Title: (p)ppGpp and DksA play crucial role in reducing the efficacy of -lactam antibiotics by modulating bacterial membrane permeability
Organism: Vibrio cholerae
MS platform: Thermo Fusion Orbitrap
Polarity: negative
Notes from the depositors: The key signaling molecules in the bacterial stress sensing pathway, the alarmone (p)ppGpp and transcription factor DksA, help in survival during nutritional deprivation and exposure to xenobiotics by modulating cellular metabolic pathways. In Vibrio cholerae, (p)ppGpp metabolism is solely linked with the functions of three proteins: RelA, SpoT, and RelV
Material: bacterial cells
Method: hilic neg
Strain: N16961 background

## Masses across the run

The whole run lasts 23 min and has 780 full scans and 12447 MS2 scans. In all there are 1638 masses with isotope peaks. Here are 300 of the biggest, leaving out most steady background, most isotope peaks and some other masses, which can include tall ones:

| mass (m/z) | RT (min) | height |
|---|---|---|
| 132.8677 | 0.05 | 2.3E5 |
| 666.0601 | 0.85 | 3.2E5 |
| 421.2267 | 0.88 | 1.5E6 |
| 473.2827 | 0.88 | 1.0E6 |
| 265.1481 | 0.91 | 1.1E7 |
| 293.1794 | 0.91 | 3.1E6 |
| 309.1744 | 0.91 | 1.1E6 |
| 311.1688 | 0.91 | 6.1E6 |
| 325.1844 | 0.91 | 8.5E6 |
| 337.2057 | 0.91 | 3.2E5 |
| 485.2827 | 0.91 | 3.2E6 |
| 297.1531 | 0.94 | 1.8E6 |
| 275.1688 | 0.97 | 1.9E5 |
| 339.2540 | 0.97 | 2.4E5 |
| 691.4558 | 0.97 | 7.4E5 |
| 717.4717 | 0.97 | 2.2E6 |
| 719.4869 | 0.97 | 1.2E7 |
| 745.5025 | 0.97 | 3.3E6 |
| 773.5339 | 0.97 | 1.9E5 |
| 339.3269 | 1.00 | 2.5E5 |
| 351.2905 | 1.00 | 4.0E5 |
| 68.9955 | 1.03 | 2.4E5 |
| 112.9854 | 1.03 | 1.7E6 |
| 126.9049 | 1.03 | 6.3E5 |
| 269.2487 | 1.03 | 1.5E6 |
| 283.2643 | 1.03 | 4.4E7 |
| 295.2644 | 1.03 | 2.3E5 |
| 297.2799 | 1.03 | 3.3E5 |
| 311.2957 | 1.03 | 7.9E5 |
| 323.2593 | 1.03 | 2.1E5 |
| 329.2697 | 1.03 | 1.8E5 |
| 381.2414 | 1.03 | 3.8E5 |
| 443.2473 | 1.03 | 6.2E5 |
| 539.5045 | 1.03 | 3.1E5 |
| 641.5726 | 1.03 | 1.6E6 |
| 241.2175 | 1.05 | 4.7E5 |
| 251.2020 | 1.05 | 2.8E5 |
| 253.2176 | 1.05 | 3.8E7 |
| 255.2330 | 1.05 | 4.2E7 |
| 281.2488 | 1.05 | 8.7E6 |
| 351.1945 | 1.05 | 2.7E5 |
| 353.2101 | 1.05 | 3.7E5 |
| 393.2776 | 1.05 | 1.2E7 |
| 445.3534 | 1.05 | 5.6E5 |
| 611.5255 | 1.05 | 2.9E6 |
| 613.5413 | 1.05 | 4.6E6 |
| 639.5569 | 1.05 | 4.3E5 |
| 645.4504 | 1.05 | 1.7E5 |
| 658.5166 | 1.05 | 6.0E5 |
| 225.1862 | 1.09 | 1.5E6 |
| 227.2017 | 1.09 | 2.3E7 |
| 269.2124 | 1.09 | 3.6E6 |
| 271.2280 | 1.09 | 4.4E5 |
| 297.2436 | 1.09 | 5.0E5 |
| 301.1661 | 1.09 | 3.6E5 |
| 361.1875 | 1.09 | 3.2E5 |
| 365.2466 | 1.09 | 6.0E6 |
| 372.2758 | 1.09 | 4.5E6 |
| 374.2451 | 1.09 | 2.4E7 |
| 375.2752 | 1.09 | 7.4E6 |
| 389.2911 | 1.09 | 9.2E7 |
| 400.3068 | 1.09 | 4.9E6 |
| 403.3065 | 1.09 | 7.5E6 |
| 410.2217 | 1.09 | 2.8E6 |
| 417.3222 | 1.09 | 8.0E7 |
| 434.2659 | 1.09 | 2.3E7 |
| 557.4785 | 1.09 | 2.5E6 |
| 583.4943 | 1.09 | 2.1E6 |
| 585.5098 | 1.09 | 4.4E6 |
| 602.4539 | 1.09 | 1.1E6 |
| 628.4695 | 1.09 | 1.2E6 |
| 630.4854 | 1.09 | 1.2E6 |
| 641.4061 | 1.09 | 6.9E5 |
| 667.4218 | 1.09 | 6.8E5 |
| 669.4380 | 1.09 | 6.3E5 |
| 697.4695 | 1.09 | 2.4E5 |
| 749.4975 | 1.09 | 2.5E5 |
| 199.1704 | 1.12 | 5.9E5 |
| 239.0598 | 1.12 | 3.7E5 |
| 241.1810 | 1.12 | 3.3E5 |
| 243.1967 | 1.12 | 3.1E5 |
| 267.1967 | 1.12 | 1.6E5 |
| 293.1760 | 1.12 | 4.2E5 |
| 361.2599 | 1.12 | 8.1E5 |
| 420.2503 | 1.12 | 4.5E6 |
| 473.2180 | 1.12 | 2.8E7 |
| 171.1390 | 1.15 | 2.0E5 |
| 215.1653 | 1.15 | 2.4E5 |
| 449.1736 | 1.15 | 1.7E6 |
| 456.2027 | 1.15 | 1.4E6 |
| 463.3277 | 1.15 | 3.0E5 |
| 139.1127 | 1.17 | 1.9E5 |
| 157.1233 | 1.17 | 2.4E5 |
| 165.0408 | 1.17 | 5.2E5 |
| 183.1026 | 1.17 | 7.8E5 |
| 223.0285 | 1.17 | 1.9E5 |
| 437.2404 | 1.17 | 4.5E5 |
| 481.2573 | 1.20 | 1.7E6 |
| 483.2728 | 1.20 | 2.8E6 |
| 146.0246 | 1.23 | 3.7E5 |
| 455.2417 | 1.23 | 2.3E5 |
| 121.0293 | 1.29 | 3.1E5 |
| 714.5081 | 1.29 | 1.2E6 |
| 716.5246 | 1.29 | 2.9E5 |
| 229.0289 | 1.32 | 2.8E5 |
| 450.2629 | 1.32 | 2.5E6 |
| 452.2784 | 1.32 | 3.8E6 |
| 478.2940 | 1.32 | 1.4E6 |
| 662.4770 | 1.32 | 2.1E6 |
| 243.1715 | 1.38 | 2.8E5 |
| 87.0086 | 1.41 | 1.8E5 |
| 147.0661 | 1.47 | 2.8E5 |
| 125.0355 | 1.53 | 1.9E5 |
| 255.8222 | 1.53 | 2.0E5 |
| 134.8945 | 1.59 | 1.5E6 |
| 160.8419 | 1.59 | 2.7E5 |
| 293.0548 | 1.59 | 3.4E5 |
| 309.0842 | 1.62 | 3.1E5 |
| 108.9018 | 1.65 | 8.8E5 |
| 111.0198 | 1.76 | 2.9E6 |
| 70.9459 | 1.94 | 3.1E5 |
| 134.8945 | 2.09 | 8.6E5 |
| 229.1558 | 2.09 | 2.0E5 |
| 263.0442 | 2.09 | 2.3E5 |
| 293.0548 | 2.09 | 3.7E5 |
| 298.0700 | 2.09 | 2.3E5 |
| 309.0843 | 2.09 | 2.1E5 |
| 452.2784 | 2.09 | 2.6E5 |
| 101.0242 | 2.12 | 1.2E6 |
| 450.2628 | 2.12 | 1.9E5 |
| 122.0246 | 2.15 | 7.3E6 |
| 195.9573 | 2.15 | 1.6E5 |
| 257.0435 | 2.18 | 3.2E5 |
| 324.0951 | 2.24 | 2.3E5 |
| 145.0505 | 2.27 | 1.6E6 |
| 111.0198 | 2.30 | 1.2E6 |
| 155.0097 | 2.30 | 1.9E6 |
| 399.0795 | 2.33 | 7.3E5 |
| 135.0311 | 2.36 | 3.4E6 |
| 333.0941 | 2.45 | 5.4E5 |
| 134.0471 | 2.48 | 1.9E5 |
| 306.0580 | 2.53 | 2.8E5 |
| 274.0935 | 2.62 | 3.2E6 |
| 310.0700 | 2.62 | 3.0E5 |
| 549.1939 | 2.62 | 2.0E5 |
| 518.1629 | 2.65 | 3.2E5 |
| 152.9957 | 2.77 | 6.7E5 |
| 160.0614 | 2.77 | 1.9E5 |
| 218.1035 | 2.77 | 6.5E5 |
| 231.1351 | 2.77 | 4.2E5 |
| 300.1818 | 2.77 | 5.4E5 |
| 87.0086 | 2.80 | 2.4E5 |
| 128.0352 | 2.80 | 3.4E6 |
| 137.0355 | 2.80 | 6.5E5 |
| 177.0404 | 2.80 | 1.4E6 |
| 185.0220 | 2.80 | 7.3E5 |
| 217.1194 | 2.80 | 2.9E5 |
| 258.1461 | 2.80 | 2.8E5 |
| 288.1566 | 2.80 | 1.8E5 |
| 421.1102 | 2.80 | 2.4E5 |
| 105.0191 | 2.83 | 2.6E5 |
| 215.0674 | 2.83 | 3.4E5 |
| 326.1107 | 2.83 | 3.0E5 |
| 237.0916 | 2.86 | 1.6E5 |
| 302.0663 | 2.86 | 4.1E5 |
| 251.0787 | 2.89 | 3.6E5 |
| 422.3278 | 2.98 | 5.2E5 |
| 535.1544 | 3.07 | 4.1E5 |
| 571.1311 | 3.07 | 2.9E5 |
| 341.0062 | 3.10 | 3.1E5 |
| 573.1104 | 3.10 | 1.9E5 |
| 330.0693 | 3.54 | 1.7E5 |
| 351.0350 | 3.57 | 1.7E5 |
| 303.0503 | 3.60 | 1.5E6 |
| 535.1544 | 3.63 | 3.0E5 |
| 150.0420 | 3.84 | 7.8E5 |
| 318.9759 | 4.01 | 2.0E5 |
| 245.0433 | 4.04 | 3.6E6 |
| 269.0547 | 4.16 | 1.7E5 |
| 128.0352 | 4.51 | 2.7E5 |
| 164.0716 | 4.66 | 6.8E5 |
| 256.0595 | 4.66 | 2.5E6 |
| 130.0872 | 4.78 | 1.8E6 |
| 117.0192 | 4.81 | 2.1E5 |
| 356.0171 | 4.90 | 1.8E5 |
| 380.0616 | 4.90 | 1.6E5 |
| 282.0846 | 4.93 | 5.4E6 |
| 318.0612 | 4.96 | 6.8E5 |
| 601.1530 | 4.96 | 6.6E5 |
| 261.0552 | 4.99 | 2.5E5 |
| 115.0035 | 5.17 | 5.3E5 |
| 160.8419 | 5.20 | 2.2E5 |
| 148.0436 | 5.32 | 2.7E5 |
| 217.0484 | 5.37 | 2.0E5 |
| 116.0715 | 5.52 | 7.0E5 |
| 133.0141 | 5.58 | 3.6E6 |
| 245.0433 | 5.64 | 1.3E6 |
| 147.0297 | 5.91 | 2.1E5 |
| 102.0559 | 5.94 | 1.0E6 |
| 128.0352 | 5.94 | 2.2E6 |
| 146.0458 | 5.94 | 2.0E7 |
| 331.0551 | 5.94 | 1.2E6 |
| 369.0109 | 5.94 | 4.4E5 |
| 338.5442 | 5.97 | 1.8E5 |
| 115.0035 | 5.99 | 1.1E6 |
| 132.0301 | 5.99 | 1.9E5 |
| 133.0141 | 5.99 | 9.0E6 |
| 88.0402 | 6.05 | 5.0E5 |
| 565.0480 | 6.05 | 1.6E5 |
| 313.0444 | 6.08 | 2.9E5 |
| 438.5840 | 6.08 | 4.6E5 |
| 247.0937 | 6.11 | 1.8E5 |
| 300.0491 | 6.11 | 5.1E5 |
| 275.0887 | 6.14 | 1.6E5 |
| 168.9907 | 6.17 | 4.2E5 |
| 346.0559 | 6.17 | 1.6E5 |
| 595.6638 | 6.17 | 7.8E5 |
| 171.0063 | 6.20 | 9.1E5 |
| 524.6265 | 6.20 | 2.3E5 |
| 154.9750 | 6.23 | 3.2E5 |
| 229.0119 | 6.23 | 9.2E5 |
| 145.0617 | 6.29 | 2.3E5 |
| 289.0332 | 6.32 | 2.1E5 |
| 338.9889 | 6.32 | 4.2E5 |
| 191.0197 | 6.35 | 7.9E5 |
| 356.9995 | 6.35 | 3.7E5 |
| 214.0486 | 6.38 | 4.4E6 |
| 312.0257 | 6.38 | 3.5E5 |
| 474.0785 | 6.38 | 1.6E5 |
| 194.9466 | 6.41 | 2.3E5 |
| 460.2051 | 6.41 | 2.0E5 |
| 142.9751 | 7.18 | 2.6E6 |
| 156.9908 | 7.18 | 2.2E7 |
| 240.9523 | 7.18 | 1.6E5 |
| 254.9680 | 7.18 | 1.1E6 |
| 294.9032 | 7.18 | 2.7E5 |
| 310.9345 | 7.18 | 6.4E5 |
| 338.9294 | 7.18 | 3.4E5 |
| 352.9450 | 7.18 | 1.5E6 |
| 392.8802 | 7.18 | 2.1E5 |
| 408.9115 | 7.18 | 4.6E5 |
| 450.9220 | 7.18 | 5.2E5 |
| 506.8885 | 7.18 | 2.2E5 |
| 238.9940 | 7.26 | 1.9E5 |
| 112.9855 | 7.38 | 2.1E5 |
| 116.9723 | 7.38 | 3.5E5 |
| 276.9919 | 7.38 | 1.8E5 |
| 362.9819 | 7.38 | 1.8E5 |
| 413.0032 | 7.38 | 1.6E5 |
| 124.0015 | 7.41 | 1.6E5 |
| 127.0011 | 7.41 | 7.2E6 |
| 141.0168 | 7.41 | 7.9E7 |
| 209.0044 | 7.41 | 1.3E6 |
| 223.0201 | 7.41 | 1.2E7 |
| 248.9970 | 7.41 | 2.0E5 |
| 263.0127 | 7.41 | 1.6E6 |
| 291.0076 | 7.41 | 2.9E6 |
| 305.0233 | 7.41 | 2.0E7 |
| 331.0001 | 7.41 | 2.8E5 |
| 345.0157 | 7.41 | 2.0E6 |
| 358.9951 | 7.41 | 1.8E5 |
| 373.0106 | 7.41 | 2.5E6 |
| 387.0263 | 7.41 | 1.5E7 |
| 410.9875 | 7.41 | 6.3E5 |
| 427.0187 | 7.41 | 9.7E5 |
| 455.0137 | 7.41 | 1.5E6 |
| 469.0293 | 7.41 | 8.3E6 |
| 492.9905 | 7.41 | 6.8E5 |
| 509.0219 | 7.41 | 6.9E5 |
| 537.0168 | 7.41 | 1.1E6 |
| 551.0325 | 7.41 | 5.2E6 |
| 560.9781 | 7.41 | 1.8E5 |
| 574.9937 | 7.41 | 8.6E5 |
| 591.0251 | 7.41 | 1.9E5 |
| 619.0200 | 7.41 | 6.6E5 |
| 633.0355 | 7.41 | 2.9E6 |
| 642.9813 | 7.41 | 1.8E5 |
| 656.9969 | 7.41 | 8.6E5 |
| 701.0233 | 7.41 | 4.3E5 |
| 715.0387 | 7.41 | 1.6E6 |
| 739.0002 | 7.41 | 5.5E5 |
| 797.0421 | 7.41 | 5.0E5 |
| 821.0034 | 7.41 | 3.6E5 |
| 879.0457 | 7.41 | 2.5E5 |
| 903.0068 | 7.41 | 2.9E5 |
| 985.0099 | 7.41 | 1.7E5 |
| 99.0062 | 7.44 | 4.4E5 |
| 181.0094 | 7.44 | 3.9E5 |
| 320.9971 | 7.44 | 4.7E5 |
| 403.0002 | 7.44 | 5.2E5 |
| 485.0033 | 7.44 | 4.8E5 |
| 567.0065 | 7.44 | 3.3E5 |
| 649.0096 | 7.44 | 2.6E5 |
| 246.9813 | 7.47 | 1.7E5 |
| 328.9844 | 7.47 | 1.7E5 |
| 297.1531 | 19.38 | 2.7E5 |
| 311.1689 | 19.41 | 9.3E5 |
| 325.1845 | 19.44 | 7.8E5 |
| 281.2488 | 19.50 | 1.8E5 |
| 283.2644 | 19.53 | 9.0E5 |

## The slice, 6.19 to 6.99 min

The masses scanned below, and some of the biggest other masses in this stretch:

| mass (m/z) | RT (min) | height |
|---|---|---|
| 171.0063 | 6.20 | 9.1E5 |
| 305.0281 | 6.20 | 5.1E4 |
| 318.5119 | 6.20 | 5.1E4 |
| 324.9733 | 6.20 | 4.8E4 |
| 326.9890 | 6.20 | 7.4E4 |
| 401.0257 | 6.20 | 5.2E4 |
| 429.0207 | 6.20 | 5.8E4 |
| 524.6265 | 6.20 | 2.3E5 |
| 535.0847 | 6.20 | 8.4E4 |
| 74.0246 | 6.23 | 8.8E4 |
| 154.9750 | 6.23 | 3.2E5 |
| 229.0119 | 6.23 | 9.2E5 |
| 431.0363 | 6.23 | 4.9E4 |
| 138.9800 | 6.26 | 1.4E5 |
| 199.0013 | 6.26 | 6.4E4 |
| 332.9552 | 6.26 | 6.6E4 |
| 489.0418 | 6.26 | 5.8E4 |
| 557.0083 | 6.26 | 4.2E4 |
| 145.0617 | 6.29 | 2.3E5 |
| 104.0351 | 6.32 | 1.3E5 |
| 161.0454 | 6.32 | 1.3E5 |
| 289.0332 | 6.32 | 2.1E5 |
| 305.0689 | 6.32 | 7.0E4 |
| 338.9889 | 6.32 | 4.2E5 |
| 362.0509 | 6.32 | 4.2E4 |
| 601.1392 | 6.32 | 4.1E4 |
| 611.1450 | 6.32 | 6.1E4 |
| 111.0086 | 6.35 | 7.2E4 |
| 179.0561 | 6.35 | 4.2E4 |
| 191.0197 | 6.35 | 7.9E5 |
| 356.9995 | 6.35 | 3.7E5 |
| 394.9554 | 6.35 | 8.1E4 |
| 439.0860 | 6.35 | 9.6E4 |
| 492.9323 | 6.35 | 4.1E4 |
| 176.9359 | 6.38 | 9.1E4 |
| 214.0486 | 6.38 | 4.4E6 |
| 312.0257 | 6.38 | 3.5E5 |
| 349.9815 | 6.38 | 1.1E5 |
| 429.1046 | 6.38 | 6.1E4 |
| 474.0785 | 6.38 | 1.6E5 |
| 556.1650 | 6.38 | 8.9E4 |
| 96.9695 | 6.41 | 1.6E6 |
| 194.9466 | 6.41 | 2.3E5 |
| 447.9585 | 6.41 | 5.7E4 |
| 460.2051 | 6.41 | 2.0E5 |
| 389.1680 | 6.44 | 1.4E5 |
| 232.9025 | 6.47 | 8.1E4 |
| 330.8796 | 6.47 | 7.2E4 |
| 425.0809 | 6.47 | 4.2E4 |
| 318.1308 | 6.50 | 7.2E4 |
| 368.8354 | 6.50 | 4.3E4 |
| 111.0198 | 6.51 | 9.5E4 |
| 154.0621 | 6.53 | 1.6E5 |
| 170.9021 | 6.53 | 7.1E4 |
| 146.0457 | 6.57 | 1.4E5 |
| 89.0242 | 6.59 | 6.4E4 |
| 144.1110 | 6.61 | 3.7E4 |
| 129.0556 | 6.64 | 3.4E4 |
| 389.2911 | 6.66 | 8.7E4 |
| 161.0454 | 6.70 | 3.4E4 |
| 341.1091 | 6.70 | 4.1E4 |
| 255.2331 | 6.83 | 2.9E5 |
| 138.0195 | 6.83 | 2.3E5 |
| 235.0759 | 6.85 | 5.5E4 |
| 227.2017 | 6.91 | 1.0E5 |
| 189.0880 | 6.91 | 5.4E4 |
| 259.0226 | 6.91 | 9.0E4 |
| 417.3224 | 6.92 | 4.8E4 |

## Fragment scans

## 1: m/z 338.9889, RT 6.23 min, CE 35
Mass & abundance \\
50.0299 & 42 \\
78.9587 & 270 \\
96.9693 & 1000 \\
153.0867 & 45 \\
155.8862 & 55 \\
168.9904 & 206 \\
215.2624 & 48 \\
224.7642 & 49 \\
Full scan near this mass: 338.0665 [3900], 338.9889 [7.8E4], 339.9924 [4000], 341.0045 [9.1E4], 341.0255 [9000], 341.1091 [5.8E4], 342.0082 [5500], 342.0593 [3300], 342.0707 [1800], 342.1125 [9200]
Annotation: Composition C6H13O12P2-; not identified further. Confidence 1.00.
Fragment ions: 78.9587: O3P-; 96.9693: H2O4P-; 168.9904: C3H6O6P-

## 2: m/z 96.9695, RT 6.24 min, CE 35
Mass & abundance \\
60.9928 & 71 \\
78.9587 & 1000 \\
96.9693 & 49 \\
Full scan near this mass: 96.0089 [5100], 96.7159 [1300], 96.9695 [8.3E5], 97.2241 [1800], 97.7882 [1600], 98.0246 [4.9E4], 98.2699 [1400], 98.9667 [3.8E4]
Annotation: Composition H2O4P-; not identified further. May be an in-source fragment. Confidence 0.97.
Fragment ions: 78.9587: O3P- (loss of H2O); 96.9693: precursor

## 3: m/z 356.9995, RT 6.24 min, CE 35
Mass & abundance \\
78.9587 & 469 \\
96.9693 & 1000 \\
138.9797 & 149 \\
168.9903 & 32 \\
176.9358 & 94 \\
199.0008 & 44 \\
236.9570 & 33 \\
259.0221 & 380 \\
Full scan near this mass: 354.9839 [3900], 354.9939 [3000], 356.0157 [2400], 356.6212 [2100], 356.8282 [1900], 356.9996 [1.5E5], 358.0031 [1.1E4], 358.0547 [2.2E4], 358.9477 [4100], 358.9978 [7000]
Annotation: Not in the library, but it fragments like Fructose 1,6-biphosphate (O=C(C(O)COP(=O)(O)O)C(O)C(O)COP(=O)(O)O) offset by +18.0106 = +H2O. (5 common, 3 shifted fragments) Ion formula C6H15O13P2-. Most simply water added: a hydrated form, or a less dehydrated ion of the same compound, position undetermined. The link is tentative.
Fragment ions: 78.9587: O3P-; 96.9693: H2O4P-; 138.9797: C2H4O5P-; 168.9903: C3H6O6P-; 259.0221: C6H12O9P- (loss of H3PO4)

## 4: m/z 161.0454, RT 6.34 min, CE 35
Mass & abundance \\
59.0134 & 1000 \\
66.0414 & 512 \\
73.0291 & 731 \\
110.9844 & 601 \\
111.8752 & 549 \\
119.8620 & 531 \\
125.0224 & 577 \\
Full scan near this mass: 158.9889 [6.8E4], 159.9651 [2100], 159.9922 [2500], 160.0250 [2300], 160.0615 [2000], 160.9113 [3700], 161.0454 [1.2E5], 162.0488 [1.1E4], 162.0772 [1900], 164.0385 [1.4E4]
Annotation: Tentative composition C6H9O5-.

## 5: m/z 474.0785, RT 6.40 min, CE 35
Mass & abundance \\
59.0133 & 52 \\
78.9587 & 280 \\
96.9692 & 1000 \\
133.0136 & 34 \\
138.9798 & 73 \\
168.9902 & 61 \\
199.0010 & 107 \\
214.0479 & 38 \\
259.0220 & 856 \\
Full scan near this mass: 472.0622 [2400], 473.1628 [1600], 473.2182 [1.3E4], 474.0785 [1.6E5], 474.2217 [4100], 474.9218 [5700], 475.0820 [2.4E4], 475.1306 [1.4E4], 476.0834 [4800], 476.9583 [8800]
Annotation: The ion is best explained as C11H26NO15P2-.
Fragment ions: 59.0133: C2H3O2-; 78.9587: O3P-; 96.9692: H2O4P-; 138.9798: C2H4O5P-; 168.9902: C3H6O6P-; 199.0010: C4H8O7P-; 259.0220: C6H12O9P-

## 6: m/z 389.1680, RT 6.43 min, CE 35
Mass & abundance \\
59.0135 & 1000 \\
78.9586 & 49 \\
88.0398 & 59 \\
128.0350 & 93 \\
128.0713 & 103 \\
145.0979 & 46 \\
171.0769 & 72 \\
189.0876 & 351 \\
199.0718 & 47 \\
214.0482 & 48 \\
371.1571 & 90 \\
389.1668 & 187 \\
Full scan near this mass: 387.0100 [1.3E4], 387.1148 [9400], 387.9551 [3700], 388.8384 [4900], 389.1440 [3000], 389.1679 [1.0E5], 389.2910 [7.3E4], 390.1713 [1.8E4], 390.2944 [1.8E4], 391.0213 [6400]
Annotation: Ion C15H25N4O8-, likely [M-H]- of C15H26N4O8; structure open. Confidence 0.98.
Ranked candidates for C15H26N4O8 [M-H]-: 45% alanyl-gamma-glutamyl-meso-diaminopimelic acid, CC(N)C(=O)NC(CCC(=O)NC(CCCC(N)C(=O)O)C(=O)O)C(=O)O; 17% CC(N)C(=O)NC(CCC(=O)O)C(=O)NC(CCCC(N)C(=O)O)C(=O)O; 38% none of these
Fragment ions: 59.0135: C2H3O2-; 88.0398: C3H6NO2-; 128.0350: C5H6NO3-; 128.0713: C6H10NO2-; 145.0979: C6H13N2O2-; 171.0769: C7H11N2O3-; 189.0876: C7H13N2O4-; 199.0718: C8H11N2O4-; 371.1571: C15H23N4O7- (loss of H2O); 389.1668: precursor

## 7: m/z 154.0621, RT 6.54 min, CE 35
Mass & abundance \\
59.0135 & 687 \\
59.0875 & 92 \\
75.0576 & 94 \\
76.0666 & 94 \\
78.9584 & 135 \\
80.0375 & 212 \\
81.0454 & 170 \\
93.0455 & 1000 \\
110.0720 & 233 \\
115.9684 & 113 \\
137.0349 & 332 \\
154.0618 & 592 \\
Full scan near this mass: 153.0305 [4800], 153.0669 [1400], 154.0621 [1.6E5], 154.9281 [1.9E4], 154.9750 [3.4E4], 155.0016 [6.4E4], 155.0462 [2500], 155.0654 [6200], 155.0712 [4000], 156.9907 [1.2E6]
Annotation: Composition C6H8N3O2-; not identified further. Confidence 1.00. Likely class: Carboxylic acids and derivatives.
Fragment ions: 59.0135: C2H3O2- (loss of C4H5N3); 80.0375: C4H4N2-•; 81.0454: C4H5N2- (loss of C2H3NO2); 93.0455: C5H5N2- (loss of CH3NO2); 110.0720: C5H8N3- (loss of CO2); 137.0349: C6H5N2O2- (loss of NH3); 154.0618: precursor

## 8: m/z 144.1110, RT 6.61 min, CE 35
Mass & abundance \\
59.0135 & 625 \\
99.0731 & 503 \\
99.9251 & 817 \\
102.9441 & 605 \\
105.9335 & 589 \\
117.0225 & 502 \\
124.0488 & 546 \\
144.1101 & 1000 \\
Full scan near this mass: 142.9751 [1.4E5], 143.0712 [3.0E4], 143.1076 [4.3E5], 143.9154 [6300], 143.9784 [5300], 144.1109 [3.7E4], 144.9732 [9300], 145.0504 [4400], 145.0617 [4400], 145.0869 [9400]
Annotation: Tentative composition C8H15O2-. What was isolated is the M+1 isotope of that ion.

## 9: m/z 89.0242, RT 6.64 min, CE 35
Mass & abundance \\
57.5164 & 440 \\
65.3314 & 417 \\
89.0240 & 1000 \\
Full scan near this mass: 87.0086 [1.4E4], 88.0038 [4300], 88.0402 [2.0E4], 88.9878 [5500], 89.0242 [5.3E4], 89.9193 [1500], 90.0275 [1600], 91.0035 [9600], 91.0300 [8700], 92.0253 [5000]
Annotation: Tentative composition C3H5O3-. A better scan would help confirm this.

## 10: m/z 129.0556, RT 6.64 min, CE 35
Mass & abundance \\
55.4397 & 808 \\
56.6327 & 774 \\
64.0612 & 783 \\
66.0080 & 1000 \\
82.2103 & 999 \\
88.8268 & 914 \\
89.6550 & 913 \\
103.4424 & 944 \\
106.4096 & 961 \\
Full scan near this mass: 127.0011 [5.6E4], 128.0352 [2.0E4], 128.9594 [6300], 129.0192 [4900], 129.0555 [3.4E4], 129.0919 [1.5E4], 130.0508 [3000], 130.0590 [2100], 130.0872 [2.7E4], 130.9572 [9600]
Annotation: Tentative composition C6H9O3-. A better scan would help confirm this. Much of the strong signal is not assigned to this ion.

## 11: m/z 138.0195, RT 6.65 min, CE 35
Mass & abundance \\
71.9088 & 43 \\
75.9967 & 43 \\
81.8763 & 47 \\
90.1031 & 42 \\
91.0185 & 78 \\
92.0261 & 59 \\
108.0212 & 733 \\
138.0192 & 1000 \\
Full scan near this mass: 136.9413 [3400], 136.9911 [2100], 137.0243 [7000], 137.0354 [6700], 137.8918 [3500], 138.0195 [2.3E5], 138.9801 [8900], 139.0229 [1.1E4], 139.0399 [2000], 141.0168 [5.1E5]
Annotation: Ion C6H4NO3-, likely [M-H]- of C6H5NO3; structure open.

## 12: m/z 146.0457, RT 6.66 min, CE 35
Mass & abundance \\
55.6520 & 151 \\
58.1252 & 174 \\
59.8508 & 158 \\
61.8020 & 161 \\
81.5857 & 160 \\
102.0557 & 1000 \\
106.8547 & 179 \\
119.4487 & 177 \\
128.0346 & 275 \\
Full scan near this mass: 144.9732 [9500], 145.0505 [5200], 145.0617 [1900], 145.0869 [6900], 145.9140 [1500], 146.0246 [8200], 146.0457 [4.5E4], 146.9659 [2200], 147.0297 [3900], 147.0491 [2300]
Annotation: Ion C5H8NO4-, likely [M-H]- of C5H9NO4; structure open. Confidence 0.97.
Ranked candidates for C5H9NO4 [M-H]-: 32% glutamic acid, NC(CCC(=O)O)C(=O)O; 6% threo-beta-Methylaspartic acid, CC(C(=O)O)C(N)C(=O)O; 62% none of these
Fragment ions: 102.0557: C4H8NO2- (loss of CO2); 128.0346: C5H6NO3- (loss of H2O)

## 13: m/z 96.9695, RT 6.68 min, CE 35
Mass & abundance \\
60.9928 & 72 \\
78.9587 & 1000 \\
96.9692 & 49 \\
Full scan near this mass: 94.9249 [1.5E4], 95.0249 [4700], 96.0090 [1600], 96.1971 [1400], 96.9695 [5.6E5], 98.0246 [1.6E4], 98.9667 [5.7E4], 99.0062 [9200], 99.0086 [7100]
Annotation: Composition H2O4P-; not identified further. May be an in-source fragment. Confidence 0.97.
Fragment ions: 78.9587: O3P- (loss of H2O); 96.9692: precursor

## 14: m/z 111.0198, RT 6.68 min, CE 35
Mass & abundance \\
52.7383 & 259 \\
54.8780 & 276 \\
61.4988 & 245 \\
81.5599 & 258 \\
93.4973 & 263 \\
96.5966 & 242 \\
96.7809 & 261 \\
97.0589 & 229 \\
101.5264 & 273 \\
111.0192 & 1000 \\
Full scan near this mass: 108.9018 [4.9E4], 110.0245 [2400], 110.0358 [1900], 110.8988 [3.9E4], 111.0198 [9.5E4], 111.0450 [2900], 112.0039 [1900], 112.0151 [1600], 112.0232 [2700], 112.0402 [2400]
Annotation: Tentative composition C4H3N2O2-. A better scan would help confirm this. Much of the strong signal is not assigned to this ion.

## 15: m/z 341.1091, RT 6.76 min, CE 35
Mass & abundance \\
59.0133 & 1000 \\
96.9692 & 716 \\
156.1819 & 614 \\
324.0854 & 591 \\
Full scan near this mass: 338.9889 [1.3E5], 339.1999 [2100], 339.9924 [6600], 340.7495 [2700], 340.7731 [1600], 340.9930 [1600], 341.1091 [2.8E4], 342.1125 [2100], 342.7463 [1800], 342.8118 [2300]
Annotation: Composition C12H21O11-; not identified further.

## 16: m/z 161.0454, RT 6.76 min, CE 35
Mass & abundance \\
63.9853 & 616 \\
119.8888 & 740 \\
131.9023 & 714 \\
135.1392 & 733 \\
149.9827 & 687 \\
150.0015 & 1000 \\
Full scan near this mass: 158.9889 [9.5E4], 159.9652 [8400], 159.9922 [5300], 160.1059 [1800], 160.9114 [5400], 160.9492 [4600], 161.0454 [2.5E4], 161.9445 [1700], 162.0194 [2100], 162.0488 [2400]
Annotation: Tentative composition C6H9O5-. A better scan would help confirm this. Much of the strong signal is not assigned to this ion.

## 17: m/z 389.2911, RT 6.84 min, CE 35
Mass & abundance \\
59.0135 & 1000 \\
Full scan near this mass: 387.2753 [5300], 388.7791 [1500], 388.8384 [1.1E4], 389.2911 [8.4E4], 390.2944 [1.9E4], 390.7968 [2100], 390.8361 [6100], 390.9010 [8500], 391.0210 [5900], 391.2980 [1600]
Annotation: Composition C21H41O6-; not identified further. Confidence 0.92.
Fragment ions: 59.0135: C2H3O2-

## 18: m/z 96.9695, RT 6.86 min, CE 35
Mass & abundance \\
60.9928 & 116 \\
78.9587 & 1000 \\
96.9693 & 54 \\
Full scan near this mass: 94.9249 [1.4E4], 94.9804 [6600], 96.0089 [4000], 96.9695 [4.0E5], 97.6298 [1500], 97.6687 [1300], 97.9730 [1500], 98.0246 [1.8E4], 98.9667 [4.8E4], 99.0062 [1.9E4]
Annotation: Composition H2O4P-; not identified further. May be an in-source fragment. Confidence 0.95.
Fragment ions: 78.9587: O3P- (loss of H2O); 96.9693: precursor

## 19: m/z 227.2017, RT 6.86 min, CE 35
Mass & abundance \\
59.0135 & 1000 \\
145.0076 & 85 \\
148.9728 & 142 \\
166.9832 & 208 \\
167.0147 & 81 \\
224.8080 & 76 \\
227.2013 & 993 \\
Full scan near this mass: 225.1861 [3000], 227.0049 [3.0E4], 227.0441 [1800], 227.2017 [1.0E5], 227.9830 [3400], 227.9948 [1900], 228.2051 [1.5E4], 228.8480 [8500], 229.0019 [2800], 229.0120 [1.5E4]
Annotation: Ion C14H27O2-, likely [M-H]- of C14H28O2; structure open. Confidence 0.93. Likely class: Fatty Acyls.
Ranked candidates for C14H28O2 [M-H]-: 11% Dodecyl acetate, CCCCCCCCCCCCOC(C)=O; 10% Myristic acid, CCCCCCCCCCCCCC(=O)O; 79% none of these
Fragment ions: 59.0135: C2H3O2-; 227.2013: precursor

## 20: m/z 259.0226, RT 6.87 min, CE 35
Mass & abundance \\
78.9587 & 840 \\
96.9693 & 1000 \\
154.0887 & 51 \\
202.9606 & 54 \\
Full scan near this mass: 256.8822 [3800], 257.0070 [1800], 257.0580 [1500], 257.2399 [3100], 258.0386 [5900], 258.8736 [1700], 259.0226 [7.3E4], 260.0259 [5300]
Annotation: Ion C6H12O9P-, likely [M-H]- of C6H13O9P; structure open. Confidence 0.98. Likely class: Organooxygen compounds.
Ranked candidates for C6H13O9P [M-H]-: 30% Glucose 6-phosphate, O=P(O)(O)OCC1OC(O)C(O)C(O)C1O; 70% none of these
Fragment ions: 78.9587: O3P-; 96.9693: H2O4P-

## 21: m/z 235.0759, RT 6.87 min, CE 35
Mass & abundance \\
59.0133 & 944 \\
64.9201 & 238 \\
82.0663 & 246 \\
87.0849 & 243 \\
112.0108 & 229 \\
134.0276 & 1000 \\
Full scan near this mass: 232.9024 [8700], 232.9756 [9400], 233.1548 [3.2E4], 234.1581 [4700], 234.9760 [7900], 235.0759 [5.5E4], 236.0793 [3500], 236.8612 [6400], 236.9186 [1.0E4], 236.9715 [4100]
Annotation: Tentative composition C8H15N2O4S-. Confidence 0.84.
Fragment ions: 59.0133: C2H3O2-; 82.0663: C5H8N-; 134.0276: C4H8NO2S-

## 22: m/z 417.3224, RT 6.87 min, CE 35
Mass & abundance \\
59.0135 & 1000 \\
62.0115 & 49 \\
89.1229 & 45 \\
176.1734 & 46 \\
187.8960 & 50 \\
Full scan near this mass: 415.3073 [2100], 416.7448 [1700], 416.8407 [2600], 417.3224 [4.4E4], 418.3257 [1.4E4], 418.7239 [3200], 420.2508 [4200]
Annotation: Composition C23H45O6-; not identified further. Confidence 0.90.
Fragment ions: 59.0135: C2H3O2-

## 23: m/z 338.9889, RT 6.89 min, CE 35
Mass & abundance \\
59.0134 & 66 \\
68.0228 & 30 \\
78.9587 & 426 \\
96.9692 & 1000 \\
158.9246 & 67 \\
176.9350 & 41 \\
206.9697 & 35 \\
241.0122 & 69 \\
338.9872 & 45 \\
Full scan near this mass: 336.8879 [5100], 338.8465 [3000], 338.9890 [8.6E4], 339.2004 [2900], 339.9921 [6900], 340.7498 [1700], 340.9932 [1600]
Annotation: Ion C6H13O12P2-, likely [M-H]- of C6H14O12P2; structure open. Confidence 0.99. Likely class: Organooxygen compounds.
Fragment ions: 59.0134: C2H3O2-; 78.9587: O3P-; 96.9692: H2O4P-; 338.9872: precursor

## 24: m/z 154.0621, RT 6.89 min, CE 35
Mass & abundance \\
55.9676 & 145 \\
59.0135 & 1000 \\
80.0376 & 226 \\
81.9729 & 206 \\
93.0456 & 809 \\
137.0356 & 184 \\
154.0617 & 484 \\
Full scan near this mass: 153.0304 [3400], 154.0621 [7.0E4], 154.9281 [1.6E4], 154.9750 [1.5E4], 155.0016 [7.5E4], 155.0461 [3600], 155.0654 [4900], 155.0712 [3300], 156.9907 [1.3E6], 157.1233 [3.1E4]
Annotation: Composition C6H8N3O2-; not identified further. Confidence 1.00. Likely class: Carboxylic acids and derivatives.
Fragment ions: 59.0135: C2H3O2- (loss of C4H5N3); 80.0376: C4H4N2-•; 93.0456: C5H5N2- (loss of CH3NO2); 137.0356: C6H5N2O2- (loss of NH3); 154.0617: precursor

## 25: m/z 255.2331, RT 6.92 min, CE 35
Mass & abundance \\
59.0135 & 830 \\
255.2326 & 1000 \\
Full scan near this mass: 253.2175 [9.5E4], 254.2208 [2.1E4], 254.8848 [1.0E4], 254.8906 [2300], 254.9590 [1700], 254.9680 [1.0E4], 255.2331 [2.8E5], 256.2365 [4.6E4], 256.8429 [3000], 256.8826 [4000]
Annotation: Ion C16H31O2-, likely [M-H]- of C16H32O2; structure open. A better scan would help confirm this. Confidence 0.71.
Ranked candidates for C16H32O2 [M-H]-: 11% Tetradecyl acetate, CCCCCCCCCCCCCCOC(C)=O; 3% tetradecan-2-yl acetate, CCCCCCCCCCCCC(C)OC(C)=O; 86% none of these
Fragment ions: 59.0135: C2H3O2-; 255.2326: precursor

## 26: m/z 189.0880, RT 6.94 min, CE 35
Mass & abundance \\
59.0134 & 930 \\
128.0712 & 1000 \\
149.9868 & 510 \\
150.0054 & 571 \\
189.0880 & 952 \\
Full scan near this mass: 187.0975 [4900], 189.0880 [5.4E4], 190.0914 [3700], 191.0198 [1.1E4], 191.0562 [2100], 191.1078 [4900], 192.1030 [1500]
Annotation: Composition C7H13N2O4-; not identified further. Confidence 0.94.
Fragment ions: 59.0134: C2H3O2-; 128.0712: C6H10NO2- (loss of CH3NO2); 189.0880: precursor

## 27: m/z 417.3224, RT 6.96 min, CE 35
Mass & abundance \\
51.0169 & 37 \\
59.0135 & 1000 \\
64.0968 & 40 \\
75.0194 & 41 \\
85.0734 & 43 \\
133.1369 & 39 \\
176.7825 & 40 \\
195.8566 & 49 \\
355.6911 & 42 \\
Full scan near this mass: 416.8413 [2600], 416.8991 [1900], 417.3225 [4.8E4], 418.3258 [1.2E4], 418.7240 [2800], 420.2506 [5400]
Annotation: Tentative composition C23H45O6-. Confidence 0.76.
Fragment ions: 59.0135: C2H3O2-

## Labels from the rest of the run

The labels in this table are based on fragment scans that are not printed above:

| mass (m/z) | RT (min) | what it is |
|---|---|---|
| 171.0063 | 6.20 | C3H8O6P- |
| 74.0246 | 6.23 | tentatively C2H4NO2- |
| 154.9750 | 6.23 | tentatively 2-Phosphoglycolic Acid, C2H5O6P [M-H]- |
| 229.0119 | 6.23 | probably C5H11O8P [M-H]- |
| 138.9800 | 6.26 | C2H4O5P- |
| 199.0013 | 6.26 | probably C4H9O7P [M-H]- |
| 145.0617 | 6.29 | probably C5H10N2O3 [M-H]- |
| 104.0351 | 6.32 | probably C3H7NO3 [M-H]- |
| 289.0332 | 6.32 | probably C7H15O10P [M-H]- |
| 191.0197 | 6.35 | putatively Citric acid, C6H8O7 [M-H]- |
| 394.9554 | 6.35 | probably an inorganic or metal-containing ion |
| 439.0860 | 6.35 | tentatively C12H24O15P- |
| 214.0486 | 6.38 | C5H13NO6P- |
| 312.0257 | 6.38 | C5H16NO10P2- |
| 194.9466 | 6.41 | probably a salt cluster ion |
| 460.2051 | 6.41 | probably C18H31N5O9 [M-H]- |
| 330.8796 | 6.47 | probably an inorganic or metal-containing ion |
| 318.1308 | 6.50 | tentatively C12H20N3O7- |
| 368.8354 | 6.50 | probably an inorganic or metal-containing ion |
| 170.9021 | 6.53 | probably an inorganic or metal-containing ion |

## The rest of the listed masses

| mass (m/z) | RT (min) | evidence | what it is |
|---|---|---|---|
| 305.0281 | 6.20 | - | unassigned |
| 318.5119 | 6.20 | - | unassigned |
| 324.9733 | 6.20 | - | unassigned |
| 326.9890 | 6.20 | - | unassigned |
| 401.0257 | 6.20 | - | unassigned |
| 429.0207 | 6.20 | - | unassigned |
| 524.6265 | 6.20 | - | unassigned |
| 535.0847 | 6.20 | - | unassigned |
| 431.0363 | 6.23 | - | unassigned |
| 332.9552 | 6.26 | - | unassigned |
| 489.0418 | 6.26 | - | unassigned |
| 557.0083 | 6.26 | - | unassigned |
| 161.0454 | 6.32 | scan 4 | tentatively C6H9O5- |
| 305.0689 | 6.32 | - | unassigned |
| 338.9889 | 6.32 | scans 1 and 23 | probably C6H14O12P2 [M-H]- |
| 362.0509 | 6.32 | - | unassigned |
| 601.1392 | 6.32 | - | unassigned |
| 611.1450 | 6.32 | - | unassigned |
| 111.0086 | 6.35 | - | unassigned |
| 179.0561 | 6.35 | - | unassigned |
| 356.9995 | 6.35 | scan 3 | C6H15O13P2- |
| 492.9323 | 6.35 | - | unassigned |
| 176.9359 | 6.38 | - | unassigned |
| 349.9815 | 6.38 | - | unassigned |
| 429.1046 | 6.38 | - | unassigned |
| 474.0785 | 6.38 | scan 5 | C11H26NO15P2- |
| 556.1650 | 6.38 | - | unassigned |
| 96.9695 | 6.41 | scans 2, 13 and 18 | probably H2O4P- |
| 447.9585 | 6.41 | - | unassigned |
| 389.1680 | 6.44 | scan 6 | probably C15H26N4O8 [M-H]- |
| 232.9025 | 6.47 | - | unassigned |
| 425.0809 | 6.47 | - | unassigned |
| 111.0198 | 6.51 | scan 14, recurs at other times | tentatively C4H3N2O2- (the spectrum may be mixed) (perhaps background, or a peak's tail) |
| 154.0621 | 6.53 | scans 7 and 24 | C6H8N3O2- |
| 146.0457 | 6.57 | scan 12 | probably C5H9NO4 [M-H]- |
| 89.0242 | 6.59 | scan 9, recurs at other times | tentatively C3H5O3- (perhaps background, or a peak's tail) |
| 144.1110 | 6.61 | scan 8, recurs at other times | perhaps an isotope peak of C8H15O2- (perhaps background, or a peak's tail) |
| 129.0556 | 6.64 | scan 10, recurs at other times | tentatively C6H9O3- (the spectrum may be mixed) (perhaps background, or a peak's tail) |
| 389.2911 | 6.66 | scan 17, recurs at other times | C21H41O6- (perhaps background, or a peak's tail) |
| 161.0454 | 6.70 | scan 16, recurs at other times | tentatively C6H9O5- (the spectrum may be mixed) (perhaps background, or a peak's tail) |
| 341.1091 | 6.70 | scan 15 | probably C12H21O11- |
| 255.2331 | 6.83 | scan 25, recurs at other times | probably C16H32O2 [M-H]- (perhaps background, or a peak's tail) |
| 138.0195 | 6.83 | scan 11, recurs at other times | probably C6H5NO3 [M-H]- (perhaps background, or a peak's tail) |
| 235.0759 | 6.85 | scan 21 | tentatively C8H15N2O4S- |
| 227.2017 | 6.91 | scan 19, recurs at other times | probably C14H28O2 [M-H]- (perhaps background, or a peak's tail) |
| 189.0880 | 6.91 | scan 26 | C7H13N2O4- |
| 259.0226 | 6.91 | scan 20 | probably C6H13O9P [M-H]- |
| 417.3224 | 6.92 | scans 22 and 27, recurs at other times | C23H45O6- (perhaps background, or a peak's tail) |